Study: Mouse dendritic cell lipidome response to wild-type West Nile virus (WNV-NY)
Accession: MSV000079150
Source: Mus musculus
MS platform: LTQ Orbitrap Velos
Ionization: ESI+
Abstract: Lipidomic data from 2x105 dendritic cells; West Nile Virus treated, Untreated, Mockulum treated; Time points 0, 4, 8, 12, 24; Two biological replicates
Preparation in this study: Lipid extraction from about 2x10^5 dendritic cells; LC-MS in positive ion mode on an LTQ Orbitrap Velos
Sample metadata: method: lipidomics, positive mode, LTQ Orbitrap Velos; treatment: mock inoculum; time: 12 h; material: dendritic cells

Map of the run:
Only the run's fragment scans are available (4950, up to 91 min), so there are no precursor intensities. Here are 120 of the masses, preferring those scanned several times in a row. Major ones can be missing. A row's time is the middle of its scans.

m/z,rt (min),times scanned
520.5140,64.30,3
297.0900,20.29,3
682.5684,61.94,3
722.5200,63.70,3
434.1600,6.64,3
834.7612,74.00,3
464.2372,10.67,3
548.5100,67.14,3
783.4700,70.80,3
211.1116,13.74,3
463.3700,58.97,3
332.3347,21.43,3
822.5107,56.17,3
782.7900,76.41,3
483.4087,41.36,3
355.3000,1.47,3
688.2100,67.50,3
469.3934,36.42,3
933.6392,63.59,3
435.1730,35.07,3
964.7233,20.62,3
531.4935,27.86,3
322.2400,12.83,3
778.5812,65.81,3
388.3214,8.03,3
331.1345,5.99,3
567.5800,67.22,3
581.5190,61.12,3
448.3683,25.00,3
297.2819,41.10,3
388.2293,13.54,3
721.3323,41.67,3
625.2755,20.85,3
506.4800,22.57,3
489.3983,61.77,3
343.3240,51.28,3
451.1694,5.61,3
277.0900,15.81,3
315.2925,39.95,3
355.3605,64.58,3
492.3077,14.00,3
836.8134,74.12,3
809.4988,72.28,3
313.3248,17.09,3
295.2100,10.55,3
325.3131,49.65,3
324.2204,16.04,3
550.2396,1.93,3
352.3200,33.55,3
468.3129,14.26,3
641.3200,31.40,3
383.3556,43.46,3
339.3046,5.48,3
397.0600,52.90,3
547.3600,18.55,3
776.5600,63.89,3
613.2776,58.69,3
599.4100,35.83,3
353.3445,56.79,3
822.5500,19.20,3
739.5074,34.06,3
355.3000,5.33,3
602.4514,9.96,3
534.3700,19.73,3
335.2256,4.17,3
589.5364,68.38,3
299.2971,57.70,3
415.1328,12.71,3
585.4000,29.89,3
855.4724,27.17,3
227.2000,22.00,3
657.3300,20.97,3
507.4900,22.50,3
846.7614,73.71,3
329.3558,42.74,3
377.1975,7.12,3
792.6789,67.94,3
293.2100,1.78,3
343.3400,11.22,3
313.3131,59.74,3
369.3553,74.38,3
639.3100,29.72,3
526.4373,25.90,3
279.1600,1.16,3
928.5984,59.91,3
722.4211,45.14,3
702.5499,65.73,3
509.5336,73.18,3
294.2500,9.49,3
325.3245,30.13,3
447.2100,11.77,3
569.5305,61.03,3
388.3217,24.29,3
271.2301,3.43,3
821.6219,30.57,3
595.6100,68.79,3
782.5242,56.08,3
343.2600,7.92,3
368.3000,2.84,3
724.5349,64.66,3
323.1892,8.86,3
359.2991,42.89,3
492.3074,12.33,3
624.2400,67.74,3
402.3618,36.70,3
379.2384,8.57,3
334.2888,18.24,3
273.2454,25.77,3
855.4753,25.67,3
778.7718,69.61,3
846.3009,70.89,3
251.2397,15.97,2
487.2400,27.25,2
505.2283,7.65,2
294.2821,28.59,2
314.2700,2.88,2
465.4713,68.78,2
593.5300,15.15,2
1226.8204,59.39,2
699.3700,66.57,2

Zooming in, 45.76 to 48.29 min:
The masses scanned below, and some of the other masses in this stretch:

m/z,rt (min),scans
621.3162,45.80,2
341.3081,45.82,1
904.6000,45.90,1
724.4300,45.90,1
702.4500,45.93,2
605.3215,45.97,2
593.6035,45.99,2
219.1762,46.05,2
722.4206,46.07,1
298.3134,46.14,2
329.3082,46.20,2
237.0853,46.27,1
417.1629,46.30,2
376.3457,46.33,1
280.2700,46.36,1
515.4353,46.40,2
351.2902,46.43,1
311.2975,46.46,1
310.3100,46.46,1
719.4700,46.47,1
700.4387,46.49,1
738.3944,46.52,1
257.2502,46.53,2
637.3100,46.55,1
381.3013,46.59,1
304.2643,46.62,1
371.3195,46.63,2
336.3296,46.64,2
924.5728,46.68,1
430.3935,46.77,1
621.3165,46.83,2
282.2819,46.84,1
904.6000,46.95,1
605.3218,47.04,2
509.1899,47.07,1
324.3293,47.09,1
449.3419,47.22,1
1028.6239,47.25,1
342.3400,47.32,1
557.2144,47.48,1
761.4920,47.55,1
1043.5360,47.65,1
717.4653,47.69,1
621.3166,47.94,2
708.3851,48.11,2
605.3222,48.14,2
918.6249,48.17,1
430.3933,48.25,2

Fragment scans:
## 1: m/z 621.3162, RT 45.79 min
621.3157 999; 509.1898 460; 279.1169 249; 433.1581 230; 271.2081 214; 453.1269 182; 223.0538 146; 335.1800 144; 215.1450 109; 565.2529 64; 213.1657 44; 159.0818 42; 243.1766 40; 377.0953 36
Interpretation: Likely formula C33H50O7P2 ([M+H]+, ion C33H51O7P2+). Estimated probability 0.96.
Peaks:
  621.3157 = C33H51O7P2+ precursor
  565.2529 = C29H43O7P2+ (C4H8 lost)
  509.1898 = C25H35O7P2+ (C8H16 lost)
  453.1269 = C21H27O7P2+ (C12H24 lost)
  433.1581 = C19H31O7P2+ (C14H20 lost)
  377.0953 = C15H23O7P2+
  335.1800 = C19H28O3P+
  279.1169 = C15H20O3P+
  271.2081 = C19H27O+
  243.1766 = C17H23O+
  223.0538 = C11H12O3P+
  215.1450 = C15H19O+
  213.1657 = C16H21+
  159.0818 = C11H11O+

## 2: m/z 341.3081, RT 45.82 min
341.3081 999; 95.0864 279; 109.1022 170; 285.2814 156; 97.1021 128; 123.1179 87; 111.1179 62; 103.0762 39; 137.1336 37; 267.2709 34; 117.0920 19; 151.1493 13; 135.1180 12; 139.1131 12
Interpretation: The ion is C21H41O3+. Estimated probability 1.00.
Peaks:
  341.3081 = C21H41O3+ precursor
  285.2814 = C18H37O2+ (C3H4O lost)
  267.2709 = C18H35O+ (C3H6O2 lost)
  151.1493 = C11H19+ (C10H22O3 lost)
  139.1131 = C9H15O+
  137.1336 = C10H17+
  135.1180 = C10H15+
  123.1179 = C9H15+
  117.0920 = C6H13O2+
  111.1179 = C8H15+
  109.1022 = C8H13+
  103.0762 = C5H11O2+
  97.1021 = C7H13+
  95.0864 = C7H11+

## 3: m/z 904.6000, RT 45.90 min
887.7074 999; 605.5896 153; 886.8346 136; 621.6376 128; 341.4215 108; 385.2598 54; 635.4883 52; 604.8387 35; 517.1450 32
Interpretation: Ion formula probably C47H87NO13P+. Some main peaks are unassigned, so the spectrum may be mixed.

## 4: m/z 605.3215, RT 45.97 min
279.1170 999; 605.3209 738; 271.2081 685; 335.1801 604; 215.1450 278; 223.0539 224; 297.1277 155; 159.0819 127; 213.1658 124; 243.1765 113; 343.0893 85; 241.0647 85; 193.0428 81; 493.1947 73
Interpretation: [M+H]+, C33H50O6P2, CC(C)(C)c1ccc(OP2OCC3(CO2)COP(Oc2ccc(C(C)(C)C)cc2C(C)(C)C)OC3)c(C(C)(C)C)c1, Bis (2,4-di-tert-butylphenyl) pentaerythritol diphosphite [level 2].
Peaks:
  605.3209 = C33H51O6P2+ precursor
  335.1801 = C19H28O3P+
  279.1170 = C15H20O3P+
  271.2081 = C19H27O+
  243.1765 = C17H23O+
  223.0539 = C11H12O3P+
  215.1450 = C15H19O+
  213.1658 = C16H21+
  159.0819 = C11H11O+

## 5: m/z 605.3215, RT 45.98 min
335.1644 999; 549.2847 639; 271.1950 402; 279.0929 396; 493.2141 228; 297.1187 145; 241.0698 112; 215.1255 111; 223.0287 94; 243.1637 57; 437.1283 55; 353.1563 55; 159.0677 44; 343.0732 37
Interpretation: The ion is C33H51O6P2+. This scan alone may not settle the call.

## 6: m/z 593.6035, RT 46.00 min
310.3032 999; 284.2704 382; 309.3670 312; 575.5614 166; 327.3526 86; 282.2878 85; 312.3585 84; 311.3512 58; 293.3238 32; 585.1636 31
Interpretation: Ion formula probably C38H77N2O2+. This scan alone may not settle the call. Some main peaks are unassigned, so the spectrum may be mixed.

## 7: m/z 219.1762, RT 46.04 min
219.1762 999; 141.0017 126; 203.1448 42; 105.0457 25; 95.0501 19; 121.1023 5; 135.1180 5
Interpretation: Likely formula C15H22O ([M+H]+, ion C15H23O+).

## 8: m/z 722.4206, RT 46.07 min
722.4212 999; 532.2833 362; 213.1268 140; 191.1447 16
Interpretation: Likely formula C42H57N3O6 ([M+Na]+, ion C42H57N3NaO6+). Estimated probability 0.89.
Peaks:
  722.4212 = C42H57N3NaO6+ precursor
  532.2833 = C29H39N3NaO5+ (C13H18O lost)
  213.1268 = C13H18NaO+
  191.1447 = C13H19O+

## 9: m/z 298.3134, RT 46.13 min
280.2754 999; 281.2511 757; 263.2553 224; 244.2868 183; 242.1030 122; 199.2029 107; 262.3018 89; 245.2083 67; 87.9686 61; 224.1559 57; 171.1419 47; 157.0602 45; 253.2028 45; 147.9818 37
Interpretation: Ion formula probably C19H40NO+.

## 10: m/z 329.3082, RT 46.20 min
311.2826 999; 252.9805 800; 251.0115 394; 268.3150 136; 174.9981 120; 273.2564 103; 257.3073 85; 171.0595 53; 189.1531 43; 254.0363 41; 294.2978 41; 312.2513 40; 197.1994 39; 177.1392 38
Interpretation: Ion formula probably C20H41O3+. Some main peaks are unassigned, so the spectrum may be mixed.

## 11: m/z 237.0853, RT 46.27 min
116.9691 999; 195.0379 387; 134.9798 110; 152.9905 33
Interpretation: Reads as calcium adduct ion (CaC8H21O3S+). Estimated probability 0.93.

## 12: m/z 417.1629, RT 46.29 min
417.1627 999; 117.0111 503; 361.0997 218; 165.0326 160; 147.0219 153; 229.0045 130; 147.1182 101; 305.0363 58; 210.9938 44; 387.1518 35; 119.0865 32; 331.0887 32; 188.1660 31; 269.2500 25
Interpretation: Tentatively CC(C)(C)c1ccc(OP2OCC3(COP(O)OC3)CO2)c(C(C)(C)C)c1 or a related isomer (C19H30O6P2, [M+H]+). Estimated probability 0.52.
Peaks:
  417.1627 = C19H31O6P2+ precursor
  387.1518 = C18H29O5P2+ (CH2O lost)
  361.0997 = C15H23O6P2+ (C4H8 lost)
  331.0887 = C14H21O5P2+ (C5H10O lost)
  305.0363 = C11H15O6P2+ (C8H16 lost)
  229.0045 = C5H11O6P2+ (C14H20 lost)
  210.9938 = C5H9O5P2+
  147.1182 = C11H15+
  147.0219 = C5H8O3P+
  119.0865 = C9H11+
Candidates for C19H30O6P2 [M+H]+, with the chance of each:
  0.35 CC(C)(C)c1ccc(OP2OCC3(COP(O)OC3)CO2)c(C(C)(C)C)c1
  0.03 CC(C)(C)c1cccc(C(C)(C)C)c1OP1OCC2(COP(O)OC2)CO1 (in silico)
  0.62 something else

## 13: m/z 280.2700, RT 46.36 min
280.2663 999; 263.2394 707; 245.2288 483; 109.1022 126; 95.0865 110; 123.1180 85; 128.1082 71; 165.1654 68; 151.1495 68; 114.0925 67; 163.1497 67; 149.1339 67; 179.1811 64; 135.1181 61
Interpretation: Formula: undetermined. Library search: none.

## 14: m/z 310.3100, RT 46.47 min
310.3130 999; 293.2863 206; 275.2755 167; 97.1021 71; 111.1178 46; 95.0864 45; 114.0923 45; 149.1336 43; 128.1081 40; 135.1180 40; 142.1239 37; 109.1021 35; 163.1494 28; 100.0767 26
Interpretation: Low-mass fragments fit 142.1239 C8H16NO+, 128.1081 C7H14NO+, 114.0923 C6H12NO+, 111.1178 C8H15+, 109.1021 C8H13+, 100.0767 C5H10NO+, 97.1021 C7H13+, 95.0864 C7H11+. Formula: undetermined. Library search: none.

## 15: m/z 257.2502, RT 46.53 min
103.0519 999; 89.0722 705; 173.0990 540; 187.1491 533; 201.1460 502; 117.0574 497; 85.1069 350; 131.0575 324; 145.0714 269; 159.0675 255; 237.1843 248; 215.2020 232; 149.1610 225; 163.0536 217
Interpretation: Ion formula probably C16H33O2+. This scan alone may not settle the call. Some main peaks are unassigned, so the spectrum may be mixed.

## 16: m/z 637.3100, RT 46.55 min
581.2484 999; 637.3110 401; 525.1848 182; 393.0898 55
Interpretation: Mass differences fit C4H8 to 581.2484. Tentative formulas, best first: C33H49O10S+, score 0.57. Top candidate: [M+H]+ of C33H48O10S. Under C33H49O10S+: assigned product ions: 581.2484 C29H41O10S+, 525.1848 C25H33O10S+, 393.0898 C15H21O10S+. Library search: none.

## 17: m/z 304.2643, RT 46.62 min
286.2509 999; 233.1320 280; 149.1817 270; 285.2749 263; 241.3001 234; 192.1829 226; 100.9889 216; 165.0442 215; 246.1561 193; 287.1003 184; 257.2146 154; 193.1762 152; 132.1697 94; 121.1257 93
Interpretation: Ion formula probably C18H35NNaO+. This ion alone may not settle the call.

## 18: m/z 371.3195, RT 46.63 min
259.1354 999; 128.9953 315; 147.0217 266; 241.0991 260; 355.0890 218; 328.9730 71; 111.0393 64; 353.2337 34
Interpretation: The ion is C22H43O4+. This scan alone may not settle the call. Some main peaks are unassigned, so the spectrum may be mixed.

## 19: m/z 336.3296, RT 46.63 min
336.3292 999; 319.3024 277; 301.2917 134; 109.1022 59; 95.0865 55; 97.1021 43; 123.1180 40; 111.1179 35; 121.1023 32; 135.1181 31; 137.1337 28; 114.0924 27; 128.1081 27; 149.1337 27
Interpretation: The ion is C22H42NO+. Estimated probability 0.99.
Peaks:
  336.3292 = C22H42NO+ precursor
  319.3024 = C22H39O+ (NH3 lost)
  301.2917 = C22H37+ (H2O + NH3 lost)
  149.1337 = C11H17+ (C11H25NO lost)
  137.1337 = C10H17+ (C12H25NO lost)
  135.1181 = C10H15+
  128.1081 = C7H14NO+
  123.1180 = C9H15+
  121.1023 = C9H13+
  114.0924 = C6H12NO+
  111.1179 = C8H15+
  109.1022 = C8H13+
  97.1021 = C7H13+
  95.0865 = C7H11+

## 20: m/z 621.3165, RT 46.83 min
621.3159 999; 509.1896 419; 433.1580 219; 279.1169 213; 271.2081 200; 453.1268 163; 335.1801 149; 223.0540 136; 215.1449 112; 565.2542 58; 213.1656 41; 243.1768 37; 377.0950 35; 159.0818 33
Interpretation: Likely formula C33H50O7P2 ([M+H]+, ion C33H51O7P2+). Estimated probability 0.96.
Peaks:
  621.3159 = C33H51O7P2+ precursor
  565.2542 = C29H43O7P2+ (C4H8 lost)
  509.1896 = C25H35O7P2+ (C8H16 lost)
  453.1268 = C21H27O7P2+ (C12H24 lost)
  433.1580 = C19H31O7P2+ (C14H20 lost)
  377.0950 = C15H23O7P2+
  335.1801 = C19H28O3P+
  279.1169 = C15H20O3P+
  271.2081 = C19H27O+
  243.1768 = C17H23O+
  223.0540 = C11H12O3P+
  215.1449 = C15H19O+
  213.1656 = C16H21+
  159.0818 = C11H11O+

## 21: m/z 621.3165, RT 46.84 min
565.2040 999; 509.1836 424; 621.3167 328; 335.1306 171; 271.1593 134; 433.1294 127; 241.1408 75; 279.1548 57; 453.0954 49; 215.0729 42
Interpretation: The ion is C33H51O7P2+. This scan alone may not settle the call.

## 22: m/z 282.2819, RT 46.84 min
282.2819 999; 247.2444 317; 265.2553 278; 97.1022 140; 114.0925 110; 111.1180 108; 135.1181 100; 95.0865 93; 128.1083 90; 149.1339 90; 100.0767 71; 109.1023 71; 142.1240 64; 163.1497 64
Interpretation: A weak lead: FA 18:1 amide, C18H35NO, [M+H]+. Estimated probability 0.50.
Peaks:
  282.2819 = C18H36NO+ precursor
  265.2553 = C18H33O+ (NH3 lost)
  247.2444 = C18H31+ (H2O + NH3 lost)
  149.1339 = C11H17+
  142.1240 = C8H16NO+ (C10H20 lost)
  135.1181 = C10H15+
  128.1083 = C7H14NO+ (C11H22 lost)
  114.0925 = C6H12NO+ (C12H24 lost)
  111.1180 = C8H15+ (C10H21NO lost)
  109.1023 = C8H13+ (C10H23NO lost)
  100.0767 = C5H10NO+ (C13H26 lost)
  97.1022 = C7H13+ (C11H23NO lost)
  95.0865 = C7H11+ (C11H25NO lost)

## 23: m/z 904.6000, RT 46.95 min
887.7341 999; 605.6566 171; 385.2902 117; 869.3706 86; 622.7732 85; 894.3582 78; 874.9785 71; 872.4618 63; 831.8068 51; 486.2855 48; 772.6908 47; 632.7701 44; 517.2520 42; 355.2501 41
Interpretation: Ion formula probably C47H87NO13P+. Some main peaks are unassigned, so the spectrum may be mixed.

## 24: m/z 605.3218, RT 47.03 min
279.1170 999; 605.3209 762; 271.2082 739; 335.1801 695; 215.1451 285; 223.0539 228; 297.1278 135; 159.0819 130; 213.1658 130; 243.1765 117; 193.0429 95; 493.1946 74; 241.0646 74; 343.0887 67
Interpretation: [M+H]+ of C33H50O6P2: Bis (2,4-di-tert-butylphenyl) pentaerythritol diphosphite, CC(C)(C)c1ccc(OP2OCC3(CO2)COP(Oc2ccc(C(C)(C)C)cc2C(C)(C)C)OC3)c(C(C)(C)C)c1, or an isomer much like it. Estimated probability 0.91.
Peaks:
  605.3209 = C33H51O6P2+ precursor
  493.1946 = C25H35O6P2+ (C8H16 lost)
  343.0887 = C15H21O5P2+
  335.1801 = C19H28O3P+
  279.1170 = C15H20O3P+
  271.2082 = C19H27O+
  243.1765 = C17H23O+
  223.0539 = C11H12O3P+
  215.1451 = C15H19O+
  213.1658 = C16H21+
  159.0819 = C11H11O+
Candidates for C33H50O6P2 [M+H]+, with the chance of each:
  0.41 Bis (2,4-di-tert-butylphenyl) pentaerythritol diphosphite, CC(C)(C)c1ccc(OP2OCC3(CO2)COP(Oc2ccc(C(C)(C)C)cc2C(C)(C)C)OC3)c(C(C)(C)C)c1
  0.59 something else

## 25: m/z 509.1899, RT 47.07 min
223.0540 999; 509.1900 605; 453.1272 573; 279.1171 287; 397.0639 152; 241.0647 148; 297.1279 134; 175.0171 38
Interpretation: Likely metal adduct ion. Estimated probability 0.66.

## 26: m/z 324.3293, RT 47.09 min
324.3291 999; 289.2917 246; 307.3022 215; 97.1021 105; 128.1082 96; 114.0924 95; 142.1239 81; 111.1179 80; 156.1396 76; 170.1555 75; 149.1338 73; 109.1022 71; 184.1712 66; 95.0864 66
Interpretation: Likely formula C21H41NO ([M+H]+, ion C21H42NO+). Estimated probability 0.94.
Peaks:
  324.3291 = C21H42NO+ precursor
  307.3022 = C21H39O+ (NH3 lost)
  289.2917 = C21H37+ (H2O + NH3 lost)
  184.1712 = C11H22NO+ (C10H20 lost)
  170.1555 = C10H20NO+ (C11H22 lost)
  156.1396 = C9H18NO+ (C12H24 lost)
  149.1338 = C11H17+
  142.1239 = C8H16NO+ (C13H26 lost)
  128.1082 = C7H14NO+ (C14H28 lost)
  114.0924 = C6H12NO+
  111.1179 = C8H15+
  109.1022 = C8H13+
  97.1021 = C7H13+
  95.0864 = C7H11+

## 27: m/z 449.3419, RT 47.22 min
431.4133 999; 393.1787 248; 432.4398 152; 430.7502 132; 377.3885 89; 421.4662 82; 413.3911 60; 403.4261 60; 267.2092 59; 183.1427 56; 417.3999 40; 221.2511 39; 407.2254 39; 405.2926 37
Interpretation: Ion formula probably C26H45N2O4+. This scan alone may not settle the call. Some main peaks are unassigned, so the spectrum may be mixed.

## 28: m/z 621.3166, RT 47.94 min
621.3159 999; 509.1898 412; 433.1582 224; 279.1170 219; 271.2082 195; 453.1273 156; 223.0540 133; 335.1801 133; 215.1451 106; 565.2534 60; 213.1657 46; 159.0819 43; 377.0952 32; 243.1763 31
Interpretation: Likely formula C33H50O7P2 ([M+H]+, ion C33H51O7P2+). Estimated probability 0.96. Likely class: Benzene and substituted derivatives.
Peaks:
  621.3159 = C33H51O7P2+ precursor
  565.2534 = C29H43O7P2+ (C4H8 lost)
  509.1898 = C25H35O7P2+ (C8H16 lost)
  453.1273 = C21H27O7P2+ (C12H24 lost)
  433.1582 = C19H31O7P2+ (C14H20 lost)
  377.0952 = C15H23O7P2+
  335.1801 = C19H28O3P+
  279.1170 = C15H20O3P+
  271.2082 = C19H27O+
  243.1763 = C17H23O+
  223.0540 = C11H12O3P+
  215.1451 = C15H19O+
  213.1657 = C16H21+
  159.0819 = C11H11O+

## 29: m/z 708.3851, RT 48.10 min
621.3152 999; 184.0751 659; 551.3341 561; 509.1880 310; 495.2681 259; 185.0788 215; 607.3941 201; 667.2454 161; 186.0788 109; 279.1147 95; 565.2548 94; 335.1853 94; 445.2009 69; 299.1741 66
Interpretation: Formula only (level 4): C39H46FN9O3, [M+H]+.
Peaks:
  621.3152 = C35H38FN8O2+ (C4H9NO lost)
  607.3941 = C36H47N8O+ (C3FNO2 lost)
  565.2548 = C36H30FN6+
  509.1880 = C27H22FN8O2+ (C12H25NO lost)
  335.1853 = C15H23N6O3+

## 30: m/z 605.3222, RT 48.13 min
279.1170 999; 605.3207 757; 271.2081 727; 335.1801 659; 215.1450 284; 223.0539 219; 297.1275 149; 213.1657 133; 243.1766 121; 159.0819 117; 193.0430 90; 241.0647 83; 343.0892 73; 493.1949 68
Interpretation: [M+H]+ of C33H50O6P2: Bis (2,4-di-tert-butylphenyl) pentaerythritol diphosphite, CC(C)(C)c1ccc(OP2OCC3(CO2)COP(Oc2ccc(C(C)(C)C)cc2C(C)(C)C)OC3)c(C(C)(C)C)c1, or an isomer much like it. Estimated probability 0.91.
Peaks:
  605.3207 = C33H51O6P2+ precursor
  493.1949 = C25H35O6P2+ (C8H16 lost)
  343.0892 = C15H21O5P2+
  335.1801 = C19H28O3P+
  279.1170 = C15H20O3P+
  271.2081 = C19H27O+
  243.1766 = C17H23O+
  223.0539 = C11H12O3P+
  215.1450 = C15H19O+
  213.1657 = C16H21+
  159.0819 = C11H11O+
Candidates for C33H50O6P2 [M+H]+, with the chance of each:
  0.41 Bis (2,4-di-tert-butylphenyl) pentaerythritol diphosphite, CC(C)(C)c1ccc(OP2OCC3(CO2)COP(Oc2ccc(C(C)(C)C)cc2C(C)(C)C)OC3)c(C(C)(C)C)c1
  0.59 something else

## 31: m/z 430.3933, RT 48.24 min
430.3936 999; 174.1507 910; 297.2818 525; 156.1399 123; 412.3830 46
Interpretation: Likely formula C25H51NO4 ([M+H]+, ion C25H52NO4+). Estimated probability 0.98.
Peaks:
  430.3936 = C25H52NO4+ precursor
  412.3830 = C25H50NO3+ (H2O lost)
  297.2818 = C19H37O2+ (C6H15NO2 lost)
  174.1507 = C9H20NO2+
  156.1399 = C9H18NO+
Candidates for C25H51NO4 [M+H]+, with the chance of each:
  0.17 CCCCCCCCCCCCCCCC(=O)OC(C)CN(CC(C)O)CC(C)O (in silico)
  0.83 something else

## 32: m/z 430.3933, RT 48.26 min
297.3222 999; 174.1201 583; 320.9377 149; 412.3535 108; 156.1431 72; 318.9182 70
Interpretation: The ion is C25H52NO4+. This scan alone may not settle the call.

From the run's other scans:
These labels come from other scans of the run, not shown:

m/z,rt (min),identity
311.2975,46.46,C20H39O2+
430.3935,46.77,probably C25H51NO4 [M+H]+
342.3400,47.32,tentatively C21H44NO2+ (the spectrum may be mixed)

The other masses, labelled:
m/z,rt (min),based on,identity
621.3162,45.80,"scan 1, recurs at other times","probably C33H50O7P2 [M+H]+ (perhaps background, or a peak's tail)"
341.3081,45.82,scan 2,C21H41O3+
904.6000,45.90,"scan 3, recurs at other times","tentatively C47H87NO13P+ (the spectrum may be mixed) (perhaps background, or a peak's tail)"
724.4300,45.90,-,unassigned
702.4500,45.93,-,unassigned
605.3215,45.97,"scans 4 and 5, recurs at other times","putatively Bis (2,4-di-tert-butylphenyl) pentaerythritol diphosphite, C33H50O6P2 [M+H]+, usually a lab contaminant (perhaps background, or a peak's tail)"
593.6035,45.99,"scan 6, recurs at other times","tentatively C38H77N2O2+ (the spectrum may be mixed) (perhaps background, or a peak's tail)"
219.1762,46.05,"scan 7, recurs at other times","probably C15H22O [M+H]+ (perhaps background, or a peak's tail)"
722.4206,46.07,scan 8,probably C42H57N3O6 [M+Na]+
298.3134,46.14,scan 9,tentatively C19H40NO+
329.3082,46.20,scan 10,tentatively C20H41O3+ (the spectrum may be mixed)
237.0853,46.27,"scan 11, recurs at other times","probably a calcium adduct ion (perhaps background, or a peak's tail)"
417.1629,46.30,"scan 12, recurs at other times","tentatively CC(C)(C)c1ccc(OP2OCC3(COP(O)OC3)CO2)c(C(C)(C)C)c1 or an isomer, C19H30O6P2 [M+H]+, usually a lab contaminant (perhaps background, or a peak's tail)"
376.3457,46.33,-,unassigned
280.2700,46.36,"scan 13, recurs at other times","unassigned (perhaps background, or a peak's tail)"
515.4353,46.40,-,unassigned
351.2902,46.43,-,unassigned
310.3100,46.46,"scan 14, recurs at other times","unassigned (perhaps background, or a peak's tail)"
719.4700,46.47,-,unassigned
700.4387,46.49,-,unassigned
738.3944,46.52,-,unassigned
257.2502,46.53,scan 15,tentatively C16H33O2+ (the spectrum may be mixed)
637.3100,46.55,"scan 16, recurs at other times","unassigned (perhaps background, or a peak's tail)"
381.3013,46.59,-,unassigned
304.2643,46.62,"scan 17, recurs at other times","tentatively C18H35NNaO+ (perhaps background, or a peak's tail)"
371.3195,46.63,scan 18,probably C22H43O4+ (the spectrum may be mixed)
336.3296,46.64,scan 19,C22H42NO+
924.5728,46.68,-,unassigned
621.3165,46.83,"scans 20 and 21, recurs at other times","probably C33H50O7P2 [M+H]+ (perhaps background, or a peak's tail)"
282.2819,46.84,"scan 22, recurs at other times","tentatively FA 18:1 amide, C18H35NO [M+H]+, usually a lab contaminant (perhaps background, or a peak's tail)"
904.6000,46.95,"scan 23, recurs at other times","tentatively C47H87NO13P+ (the spectrum may be mixed) (perhaps background, or a peak's tail)"
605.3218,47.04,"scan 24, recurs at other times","Bis (2,4-di-tert-butylphenyl) pentaerythritol diphosphite or an isomer, C33H50O6P2 [M+H]+, usually a lab contaminant (perhaps background, or a peak's tail)"
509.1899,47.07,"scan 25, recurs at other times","probably a metal adduct ion (perhaps background, or a peak's tail)"
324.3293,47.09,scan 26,probably C21H41NO [M+H]+
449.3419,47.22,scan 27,tentatively C26H45N2O4+ (the spectrum may be mixed)
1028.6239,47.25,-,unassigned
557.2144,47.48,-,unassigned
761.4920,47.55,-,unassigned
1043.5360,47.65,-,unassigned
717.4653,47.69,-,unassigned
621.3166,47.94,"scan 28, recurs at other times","probably C33H50O7P2 [M+H]+ (perhaps background, or a peak's tail)"
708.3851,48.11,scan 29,probably C39H46FN9O3 [M+H]+
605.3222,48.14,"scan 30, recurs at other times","Bis (2,4-di-tert-butylphenyl) pentaerythritol diphosphite or an isomer, C33H50O6P2 [M+H]+, usually a lab contaminant (perhaps background, or a peak's tail)"
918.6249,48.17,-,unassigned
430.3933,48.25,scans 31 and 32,probably C25H51NO4 [M+H]+